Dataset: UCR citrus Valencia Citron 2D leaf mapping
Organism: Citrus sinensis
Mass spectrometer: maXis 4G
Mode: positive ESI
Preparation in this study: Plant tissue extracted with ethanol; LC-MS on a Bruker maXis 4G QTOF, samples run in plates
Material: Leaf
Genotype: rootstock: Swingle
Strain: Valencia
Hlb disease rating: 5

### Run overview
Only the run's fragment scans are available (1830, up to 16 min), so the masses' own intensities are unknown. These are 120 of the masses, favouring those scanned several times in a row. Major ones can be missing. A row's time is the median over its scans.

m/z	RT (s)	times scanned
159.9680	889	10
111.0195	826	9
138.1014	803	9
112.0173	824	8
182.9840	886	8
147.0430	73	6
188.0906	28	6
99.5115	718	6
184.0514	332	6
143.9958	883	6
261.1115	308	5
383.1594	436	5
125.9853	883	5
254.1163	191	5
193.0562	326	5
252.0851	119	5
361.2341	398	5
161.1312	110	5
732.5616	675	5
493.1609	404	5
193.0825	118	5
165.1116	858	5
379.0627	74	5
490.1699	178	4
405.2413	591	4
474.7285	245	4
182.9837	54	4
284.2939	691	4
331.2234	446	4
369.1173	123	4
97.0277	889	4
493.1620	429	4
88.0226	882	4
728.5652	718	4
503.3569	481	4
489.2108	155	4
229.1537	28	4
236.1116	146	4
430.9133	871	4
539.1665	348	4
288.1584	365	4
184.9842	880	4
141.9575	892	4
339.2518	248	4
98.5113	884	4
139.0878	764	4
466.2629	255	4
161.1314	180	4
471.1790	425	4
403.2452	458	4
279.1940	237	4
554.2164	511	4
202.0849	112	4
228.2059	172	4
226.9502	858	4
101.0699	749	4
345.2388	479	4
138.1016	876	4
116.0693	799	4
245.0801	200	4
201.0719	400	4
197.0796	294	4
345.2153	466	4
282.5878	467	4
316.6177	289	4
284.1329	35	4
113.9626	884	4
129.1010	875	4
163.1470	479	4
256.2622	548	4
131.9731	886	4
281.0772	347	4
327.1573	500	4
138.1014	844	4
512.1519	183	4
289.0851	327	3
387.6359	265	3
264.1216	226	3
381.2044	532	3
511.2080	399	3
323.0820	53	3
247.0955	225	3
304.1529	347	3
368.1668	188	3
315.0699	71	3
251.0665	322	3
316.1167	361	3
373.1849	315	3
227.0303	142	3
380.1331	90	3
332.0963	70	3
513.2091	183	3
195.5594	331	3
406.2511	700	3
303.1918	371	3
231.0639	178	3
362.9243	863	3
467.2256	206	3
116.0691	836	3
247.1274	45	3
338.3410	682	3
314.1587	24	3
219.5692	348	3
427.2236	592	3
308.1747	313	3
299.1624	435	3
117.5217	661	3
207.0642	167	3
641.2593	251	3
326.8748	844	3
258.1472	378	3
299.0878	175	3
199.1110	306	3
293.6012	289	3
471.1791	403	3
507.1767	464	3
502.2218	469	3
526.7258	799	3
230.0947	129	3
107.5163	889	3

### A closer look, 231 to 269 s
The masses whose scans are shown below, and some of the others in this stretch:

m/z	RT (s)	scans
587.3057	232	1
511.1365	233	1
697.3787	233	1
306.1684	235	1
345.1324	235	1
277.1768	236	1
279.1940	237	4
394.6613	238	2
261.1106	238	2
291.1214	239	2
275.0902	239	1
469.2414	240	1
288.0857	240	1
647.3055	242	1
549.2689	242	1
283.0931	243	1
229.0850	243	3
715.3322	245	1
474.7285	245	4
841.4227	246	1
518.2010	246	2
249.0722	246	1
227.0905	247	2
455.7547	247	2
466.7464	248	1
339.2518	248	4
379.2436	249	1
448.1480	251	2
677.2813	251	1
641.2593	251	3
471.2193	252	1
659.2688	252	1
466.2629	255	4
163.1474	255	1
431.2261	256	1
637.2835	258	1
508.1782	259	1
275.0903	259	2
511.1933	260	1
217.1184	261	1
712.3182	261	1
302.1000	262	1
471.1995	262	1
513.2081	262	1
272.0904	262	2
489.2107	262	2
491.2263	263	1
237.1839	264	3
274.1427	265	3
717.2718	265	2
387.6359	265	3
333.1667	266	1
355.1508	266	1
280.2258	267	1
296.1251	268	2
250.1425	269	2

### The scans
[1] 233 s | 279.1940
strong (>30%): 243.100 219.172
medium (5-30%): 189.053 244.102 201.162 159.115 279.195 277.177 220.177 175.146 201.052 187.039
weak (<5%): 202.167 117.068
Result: Best ion formula, uncertain: C17H27O3+. Much of the strong signal is not assigned to this ion.

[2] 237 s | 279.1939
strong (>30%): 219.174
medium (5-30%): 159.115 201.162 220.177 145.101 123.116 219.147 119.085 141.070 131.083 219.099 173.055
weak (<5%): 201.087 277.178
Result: Composition C17H27O3+; not identified further. Confidence 1.00.
Peak formulas, by exact mass:
119.085 C9H11+
123.116 C9H15+
131.083 C10H11+
141.070 C11H9+
145.101 C11H13+
159.115 C12H15+
201.162 C15H21+ loss of C2H6O3
219.174 C15H23O+ loss of C2H4O2

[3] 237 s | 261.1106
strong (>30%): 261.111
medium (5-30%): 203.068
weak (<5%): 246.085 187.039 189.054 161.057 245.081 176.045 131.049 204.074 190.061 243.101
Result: Best ion formula, uncertain: C15H17O4+. This scan alone may not settle the call. Confidence 0.90.
Peak formulas, by exact mass:
131.049 C9H7O+
161.057 C10H9O2+
187.039 C11H7O3+ loss of C4H10O
189.054 C11H9O3+ loss of C4H8O
203.068 C12H11O3+ loss of C3H6O
243.101 C15H15O3+ loss of H2O
245.081 C14H13O4+ loss of CH4
261.111 C15H17O4+ (precursor)

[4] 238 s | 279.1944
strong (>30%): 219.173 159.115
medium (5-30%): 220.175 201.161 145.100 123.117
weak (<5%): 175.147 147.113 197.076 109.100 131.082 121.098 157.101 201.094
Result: Composition C17H27O3+; not identified further. Confidence 1.00.
Peak formulas, by exact mass:
109.100 C8H13+
123.117 C9H15+
145.100 C11H13+
159.115 C12H15+
175.147 C13H19+
201.161 C15H21+ loss of C2H6O3
219.173 C15H23O+ loss of C2H4O2

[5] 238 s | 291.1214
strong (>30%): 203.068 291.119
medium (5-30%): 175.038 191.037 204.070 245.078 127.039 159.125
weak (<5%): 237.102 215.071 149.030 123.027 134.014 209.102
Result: Ion C16H19O5+, likely [M+H]+ of C16H18O5; structure open. Confidence 0.96. Class: Coumarins and derivatives.
Peak formulas, by exact mass:
123.027 C3H7O5+
127.039 C6H7O3+
175.038 C10H7O3+
203.068 C12H11O3+ loss of C4H8O2
245.078 C14H13O4+ loss of C2H6O
291.119 C16H19O5+ (precursor)
Ranked candidates for C16H18O5 [M+H]+:
0.38 CCOC1c2c(ccc3ccc(=O)oc23)OC(C)(C)C1O
0.62 something else

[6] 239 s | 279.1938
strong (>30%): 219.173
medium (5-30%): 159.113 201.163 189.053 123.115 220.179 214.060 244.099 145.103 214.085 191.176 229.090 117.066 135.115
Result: Composition C17H27O3+; not identified further. Confidence 0.96.
Peak formulas, by exact mass:
123.115 C9H15+
135.115 C10H15+
201.163 C15H21+ loss of C2H6O3
219.173 C15H23O+ loss of C2H4O2

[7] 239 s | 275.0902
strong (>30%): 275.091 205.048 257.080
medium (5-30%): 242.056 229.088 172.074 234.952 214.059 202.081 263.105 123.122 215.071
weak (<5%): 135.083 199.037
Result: Ion C15H15O5+, likely [M+H]+ of C15H14O5; structure open. Confidence 0.84.
Peak formulas, by exact mass:
199.037 C12H7O3+ loss of C3H8O2
205.048 C11H9O4+ loss of C4H6O
257.080 C15H13O4+ loss of H2O
275.091 C15H15O5+ (precursor)

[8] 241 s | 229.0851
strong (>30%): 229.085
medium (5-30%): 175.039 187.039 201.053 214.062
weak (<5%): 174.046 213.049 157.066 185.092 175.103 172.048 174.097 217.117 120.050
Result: Ion C14H13O3+, likely [M+H]+ of C14H12O3; structure open.

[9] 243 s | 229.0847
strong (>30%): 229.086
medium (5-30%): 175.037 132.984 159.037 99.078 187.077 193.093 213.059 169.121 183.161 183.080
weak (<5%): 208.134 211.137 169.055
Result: Composition C14H13O3+; not identified further.

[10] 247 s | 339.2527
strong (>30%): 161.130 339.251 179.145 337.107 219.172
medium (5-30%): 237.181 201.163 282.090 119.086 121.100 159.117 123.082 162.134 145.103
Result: Composition C20H35O4+; not identified further. This scan alone may not settle the call. Much of the strong signal is not assigned to this ion.

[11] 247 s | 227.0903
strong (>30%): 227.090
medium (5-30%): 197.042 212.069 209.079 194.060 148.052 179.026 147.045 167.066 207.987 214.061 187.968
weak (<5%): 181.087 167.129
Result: Composition C11H15O5+; not identified further.

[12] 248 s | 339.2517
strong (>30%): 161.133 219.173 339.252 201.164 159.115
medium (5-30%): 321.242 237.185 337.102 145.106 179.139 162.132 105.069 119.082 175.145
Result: Composition C20H35O4+; not identified further. This scan alone may not settle the call. Confidence 0.95.
Peak formulas, by exact mass:
105.069 C8H9+
159.115 C12H15+
161.133 C12H17+
219.173 C15H23O+
237.185 C15H25O2+
321.242 C20H33O3+ loss of H2O
339.252 C20H35O4+ (precursor)

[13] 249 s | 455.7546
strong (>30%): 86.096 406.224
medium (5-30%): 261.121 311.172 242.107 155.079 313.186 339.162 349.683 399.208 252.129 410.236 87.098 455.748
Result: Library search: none. No confident formula. Small ions: 86.096 C5H12N+. Possible markers: 86.096 (leucine or isoleucine immonium).

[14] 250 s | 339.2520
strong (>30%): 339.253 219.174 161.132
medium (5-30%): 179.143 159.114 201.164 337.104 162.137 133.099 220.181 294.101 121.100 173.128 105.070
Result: Ion C20H35O4+, likely [M+H]+ of C20H34O4; structure open. Confidence 0.89.
Peak formulas, by exact mass:
105.070 C8H9+
121.100 C9H13+
133.099 C10H13+
161.132 C12H17+
179.143 C12H19O+
219.174 C15H23O+
339.253 C20H35O4+ (precursor)

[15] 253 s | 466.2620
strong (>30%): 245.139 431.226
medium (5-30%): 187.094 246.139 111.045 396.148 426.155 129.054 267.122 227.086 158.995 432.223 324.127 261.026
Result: Best ion formula, uncertain: C21H40NO10+. Another ion of the same compound would help confirm this. Confidence 0.88.
Peak formulas, by exact mass:
111.045 C6H7O2+
129.054 C6H9O3+
187.094 C9H15O4+
324.127 C12H22NO9+
431.226 C21H35O9+ loss of H2O + NH3
432.223 C20H34NO9+

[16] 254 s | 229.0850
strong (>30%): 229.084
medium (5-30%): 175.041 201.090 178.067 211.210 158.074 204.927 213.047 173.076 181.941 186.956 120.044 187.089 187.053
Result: Composition C14H13O3+; not identified further. This scan alone may not settle the call.

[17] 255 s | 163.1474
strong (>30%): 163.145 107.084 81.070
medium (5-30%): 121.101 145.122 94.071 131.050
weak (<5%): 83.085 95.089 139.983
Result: Composition C12H19+; not identified further. Confidence 1.00.
Peak formulas, by exact mass:
81.070 C6H9+ loss of C6H10
83.085 C6H11+ loss of C6H8
107.084 C8H11+ loss of C4H8
121.101 C9H13+ loss of C3H6
163.145 C12H19+ (precursor)

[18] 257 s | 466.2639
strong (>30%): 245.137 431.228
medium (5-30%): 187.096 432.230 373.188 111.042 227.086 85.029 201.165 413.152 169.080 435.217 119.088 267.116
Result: Ion C21H40NO10+, likely [M+NH4]+ of C21H36O10; structure open. Another ion of the same compound would help confirm this. Confidence 0.72.
Peak formulas, by exact mass:
85.029 C4H5O2+
111.042 C6H7O2+
187.096 C9H15O4+
227.086 C18H11+
245.137 C12H21O5+
431.228 C21H35O9+ loss of H2O + NH3
435.217 C20H35O10+ loss of CH5N

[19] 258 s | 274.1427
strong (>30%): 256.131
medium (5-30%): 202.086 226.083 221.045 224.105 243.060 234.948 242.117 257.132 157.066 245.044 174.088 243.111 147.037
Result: Ion C16H20NO3+, likely [M+H]+ of C16H19NO3; structure open. Confidence 0.80.
Peak formulas, by exact mass:
202.086 C12H12NO2+ loss of C4H8O
224.105 C15H14NO+
226.083 C14H12NO2+
242.117 C15H16NO2+ loss of CH4O
256.131 C16H18NO2+ loss of H2O
Ranked candidates for C16H19NO3 [M+H]+:
0.20 Norpluviine, COc1cc2c(cc1O)CN1CCC3=CCC(O)C2C31
0.80 something else

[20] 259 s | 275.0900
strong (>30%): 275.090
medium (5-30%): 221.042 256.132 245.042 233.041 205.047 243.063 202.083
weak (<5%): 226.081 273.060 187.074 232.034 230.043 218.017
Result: Composition C15H15O5+; not identified further. Confidence 0.98.
Peak formulas, by exact mass:
187.074 C12H11O2+ loss of C3H4O3
205.047 C11H9O4+ loss of C4H6O
221.042 C11H9O5+ loss of C4H6
233.041 C12H9O5+ loss of C3H6
243.063 C14H11O4+ loss of CH4O
245.042 C13H9O5+ loss of C2H6
275.090 C15H15O5+ (precursor)
Ranked candidates for C15H14O5 [M+H]+:
0.09 CC1=CCc2c(cc3oc(CO)cc(=O)c3c2O)OC1
0.04 Ptaerochromenol, CC1(C)C=Cc2c(cc(O)c3c(=O)cc(CO)oc23)O1
0.87 something else

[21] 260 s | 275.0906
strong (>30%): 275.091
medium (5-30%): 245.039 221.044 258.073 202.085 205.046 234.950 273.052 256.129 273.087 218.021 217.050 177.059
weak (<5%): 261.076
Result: Composition C15H15O5+; not identified further. This scan alone may not settle the call.

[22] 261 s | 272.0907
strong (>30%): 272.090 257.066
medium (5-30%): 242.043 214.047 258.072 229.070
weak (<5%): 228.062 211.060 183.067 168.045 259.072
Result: Ion C15H14NO4+, likely [M+H]+ of C15H13NO4; structure open. Confidence 0.97.
Peak formulas, by exact mass:
214.047 C12H8NO3+ loss of C3H6O
242.043 C13H8NO4+ loss of C2H6
272.090 C15H14NO4+ (precursor)

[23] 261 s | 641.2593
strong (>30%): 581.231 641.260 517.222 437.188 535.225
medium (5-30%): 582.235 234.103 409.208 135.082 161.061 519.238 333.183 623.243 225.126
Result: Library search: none. No confident formula.

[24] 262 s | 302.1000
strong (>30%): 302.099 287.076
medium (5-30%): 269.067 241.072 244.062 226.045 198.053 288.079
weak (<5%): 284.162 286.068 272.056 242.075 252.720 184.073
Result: Ion C16H16NO5+, likely [M+H]+ of C16H15NO5; structure open. Confidence 0.95. Class: Quinolines and derivatives.
Peak formulas, by exact mass:
198.053 C12H8NO2+
272.056 C14H10NO5+ loss of C2H6
286.068 C15H12NO5+ loss of CH4
302.099 C16H16NO5+ (precursor)
Ranked candidates for C16H15NO5 [M+H]+:
0.15 Citpressine I, COc1cc(O)c2c(=O)c3ccc(O)c(OC)c3n(C)c2c1
0.05 grandisine I, COc1cc(O)c2c(=O)c3ccc(OC)c(O)c3n(C)c2c1
0.80 something else

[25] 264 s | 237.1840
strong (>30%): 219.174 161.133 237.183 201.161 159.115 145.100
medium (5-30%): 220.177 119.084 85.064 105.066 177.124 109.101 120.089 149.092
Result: Ion C15H25O2+, likely [M+H]+ of C15H24O2; structure open. Confidence 0.80.
Peak formulas, by exact mass:
85.064 C5H9O+
109.101 C8H13+
119.084 C9H11+
159.115 C12H15+
201.161 C15H21+ loss of 2 H2O
219.174 C15H23O+ loss of H2O
237.183 C15H25O2+ (precursor)

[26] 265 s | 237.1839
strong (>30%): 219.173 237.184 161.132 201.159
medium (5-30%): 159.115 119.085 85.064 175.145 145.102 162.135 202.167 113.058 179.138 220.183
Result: Ion C15H25O2+, likely [M+H]+ of C15H24O2; structure open. Confidence 0.80.
Peak formulas, by exact mass:
85.064 C5H9O+
113.058 C6H9O2+
119.085 C9H11+
159.115 C12H15+
161.132 C12H17+ loss of C3H8O2
219.173 C15H23O+ loss of H2O
237.184 C15H25O2+ (precursor)

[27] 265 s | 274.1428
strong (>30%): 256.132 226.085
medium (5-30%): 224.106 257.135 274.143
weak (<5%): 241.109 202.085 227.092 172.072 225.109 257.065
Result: Ion C16H20NO3+, likely [M+H]+ of C16H19NO3; structure open. Confidence 0.99.
Peak formulas, by exact mass:
202.085 C12H12NO2+ loss of C4H8O
224.106 C15H14NO+
226.085 C14H12NO2+
256.132 C16H18NO2+ loss of H2O
274.143 C16H20NO3+ (precursor)
Ranked candidates for C16H19NO3 [M+H]+:
0.45 COc1c(C=CC(C)(C)O)c(=O)n(C)c2ccccc12
0.55 something else

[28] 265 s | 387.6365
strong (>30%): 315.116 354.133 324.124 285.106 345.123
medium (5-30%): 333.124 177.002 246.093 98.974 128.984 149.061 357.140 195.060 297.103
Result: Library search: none. No confident formula.

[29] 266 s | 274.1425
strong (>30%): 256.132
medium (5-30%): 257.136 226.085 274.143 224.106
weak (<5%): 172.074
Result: Ion C16H20NO3+, likely [M+H]+ of C16H19NO3; structure open. Confidence 0.99. Class: Quinolines and derivatives.
Peak formulas, by exact mass:
224.106 C15H14NO+
226.085 C14H12NO2+
256.132 C16H18NO2+ loss of H2O
274.143 C16H20NO3+ (precursor)
Ranked candidates for C16H19NO3 [M+H]+:
0.45 COc1c(C=CC(C)(C)O)c(=O)n(C)c2ccccc12
0.55 something else

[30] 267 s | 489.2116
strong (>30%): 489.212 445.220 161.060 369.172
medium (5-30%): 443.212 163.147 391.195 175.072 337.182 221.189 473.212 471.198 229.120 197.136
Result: Best ion formula, uncertain: C26H33O9+. This scan alone may not settle the call.

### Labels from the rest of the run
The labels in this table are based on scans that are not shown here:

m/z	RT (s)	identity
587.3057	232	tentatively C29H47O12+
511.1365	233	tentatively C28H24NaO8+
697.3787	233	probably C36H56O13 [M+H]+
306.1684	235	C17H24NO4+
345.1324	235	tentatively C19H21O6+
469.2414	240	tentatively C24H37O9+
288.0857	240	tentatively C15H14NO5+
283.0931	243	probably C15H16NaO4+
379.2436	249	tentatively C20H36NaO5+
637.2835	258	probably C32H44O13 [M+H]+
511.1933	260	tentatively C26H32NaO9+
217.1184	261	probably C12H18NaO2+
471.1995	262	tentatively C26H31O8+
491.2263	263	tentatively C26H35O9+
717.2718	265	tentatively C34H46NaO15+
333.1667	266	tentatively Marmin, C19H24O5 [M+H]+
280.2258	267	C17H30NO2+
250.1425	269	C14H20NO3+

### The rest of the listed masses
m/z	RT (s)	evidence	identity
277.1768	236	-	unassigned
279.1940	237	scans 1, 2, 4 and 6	tentatively C17H27O3+ (the spectrum may be mixed)
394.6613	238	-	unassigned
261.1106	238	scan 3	tentatively C15H17O4+
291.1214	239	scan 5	probably C16H18O5 [M+H]+
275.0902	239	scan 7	probably C15H14O5 [M+H]+
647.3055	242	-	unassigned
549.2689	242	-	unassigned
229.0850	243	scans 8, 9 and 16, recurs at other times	probably C14H12O3 [M+H]+ (perhaps background, or a peak's tail)
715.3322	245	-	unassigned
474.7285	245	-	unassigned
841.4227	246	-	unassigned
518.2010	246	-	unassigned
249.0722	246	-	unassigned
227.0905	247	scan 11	probably C11H15O5+
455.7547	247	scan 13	unassigned
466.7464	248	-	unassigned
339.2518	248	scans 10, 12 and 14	probably C20H34O4 [M+H]+
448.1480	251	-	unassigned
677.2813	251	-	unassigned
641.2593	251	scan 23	unassigned
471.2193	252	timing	probably [M+Na]+ of the molecule that gives 466.2629 (C21H36O10)
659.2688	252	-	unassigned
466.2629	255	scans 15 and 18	probably C21H36O10 [M+NH4]+
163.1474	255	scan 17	C12H19+
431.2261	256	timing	probably [M+H-H2O]+ of the molecule that gives 466.2629 (C21H36O10)
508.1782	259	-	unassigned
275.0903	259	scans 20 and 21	C15H15O5+
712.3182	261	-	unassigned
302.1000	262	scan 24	probably C16H15NO5 [M+H]+
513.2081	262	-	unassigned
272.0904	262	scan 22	probably C15H13NO4 [M+H]+
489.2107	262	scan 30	tentatively C26H33O9+
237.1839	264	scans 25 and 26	probably C15H24O2 [M+H]+
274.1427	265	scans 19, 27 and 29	probably C16H19NO3 [M+H]+
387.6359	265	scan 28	unassigned
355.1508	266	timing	probably [M+Na]+ of the molecule that gives 333.1667 (tentatively Marmin)
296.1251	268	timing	probably [M+Na]+ of the molecule that gives 274.1427 (C16H19NO3)

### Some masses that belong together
- At 255 s, 3 masses probably come from one molecule, C21H36O10: 466.2629 [M+NH4]+, 471.2193 [M+Na]+ and 431.2261 [M+H-H2O]+.
- At 265 s, 2 masses probably come from one molecule, C16H19NO3: 274.1427 [M+H]+ and 296.1251 [M+Na]+.
- At 266 s, 2 masses probably come from one molecule, tentatively Marmin (C19H24O5): 333.1667 [M+H]+ and 355.1508 [M+Na]+.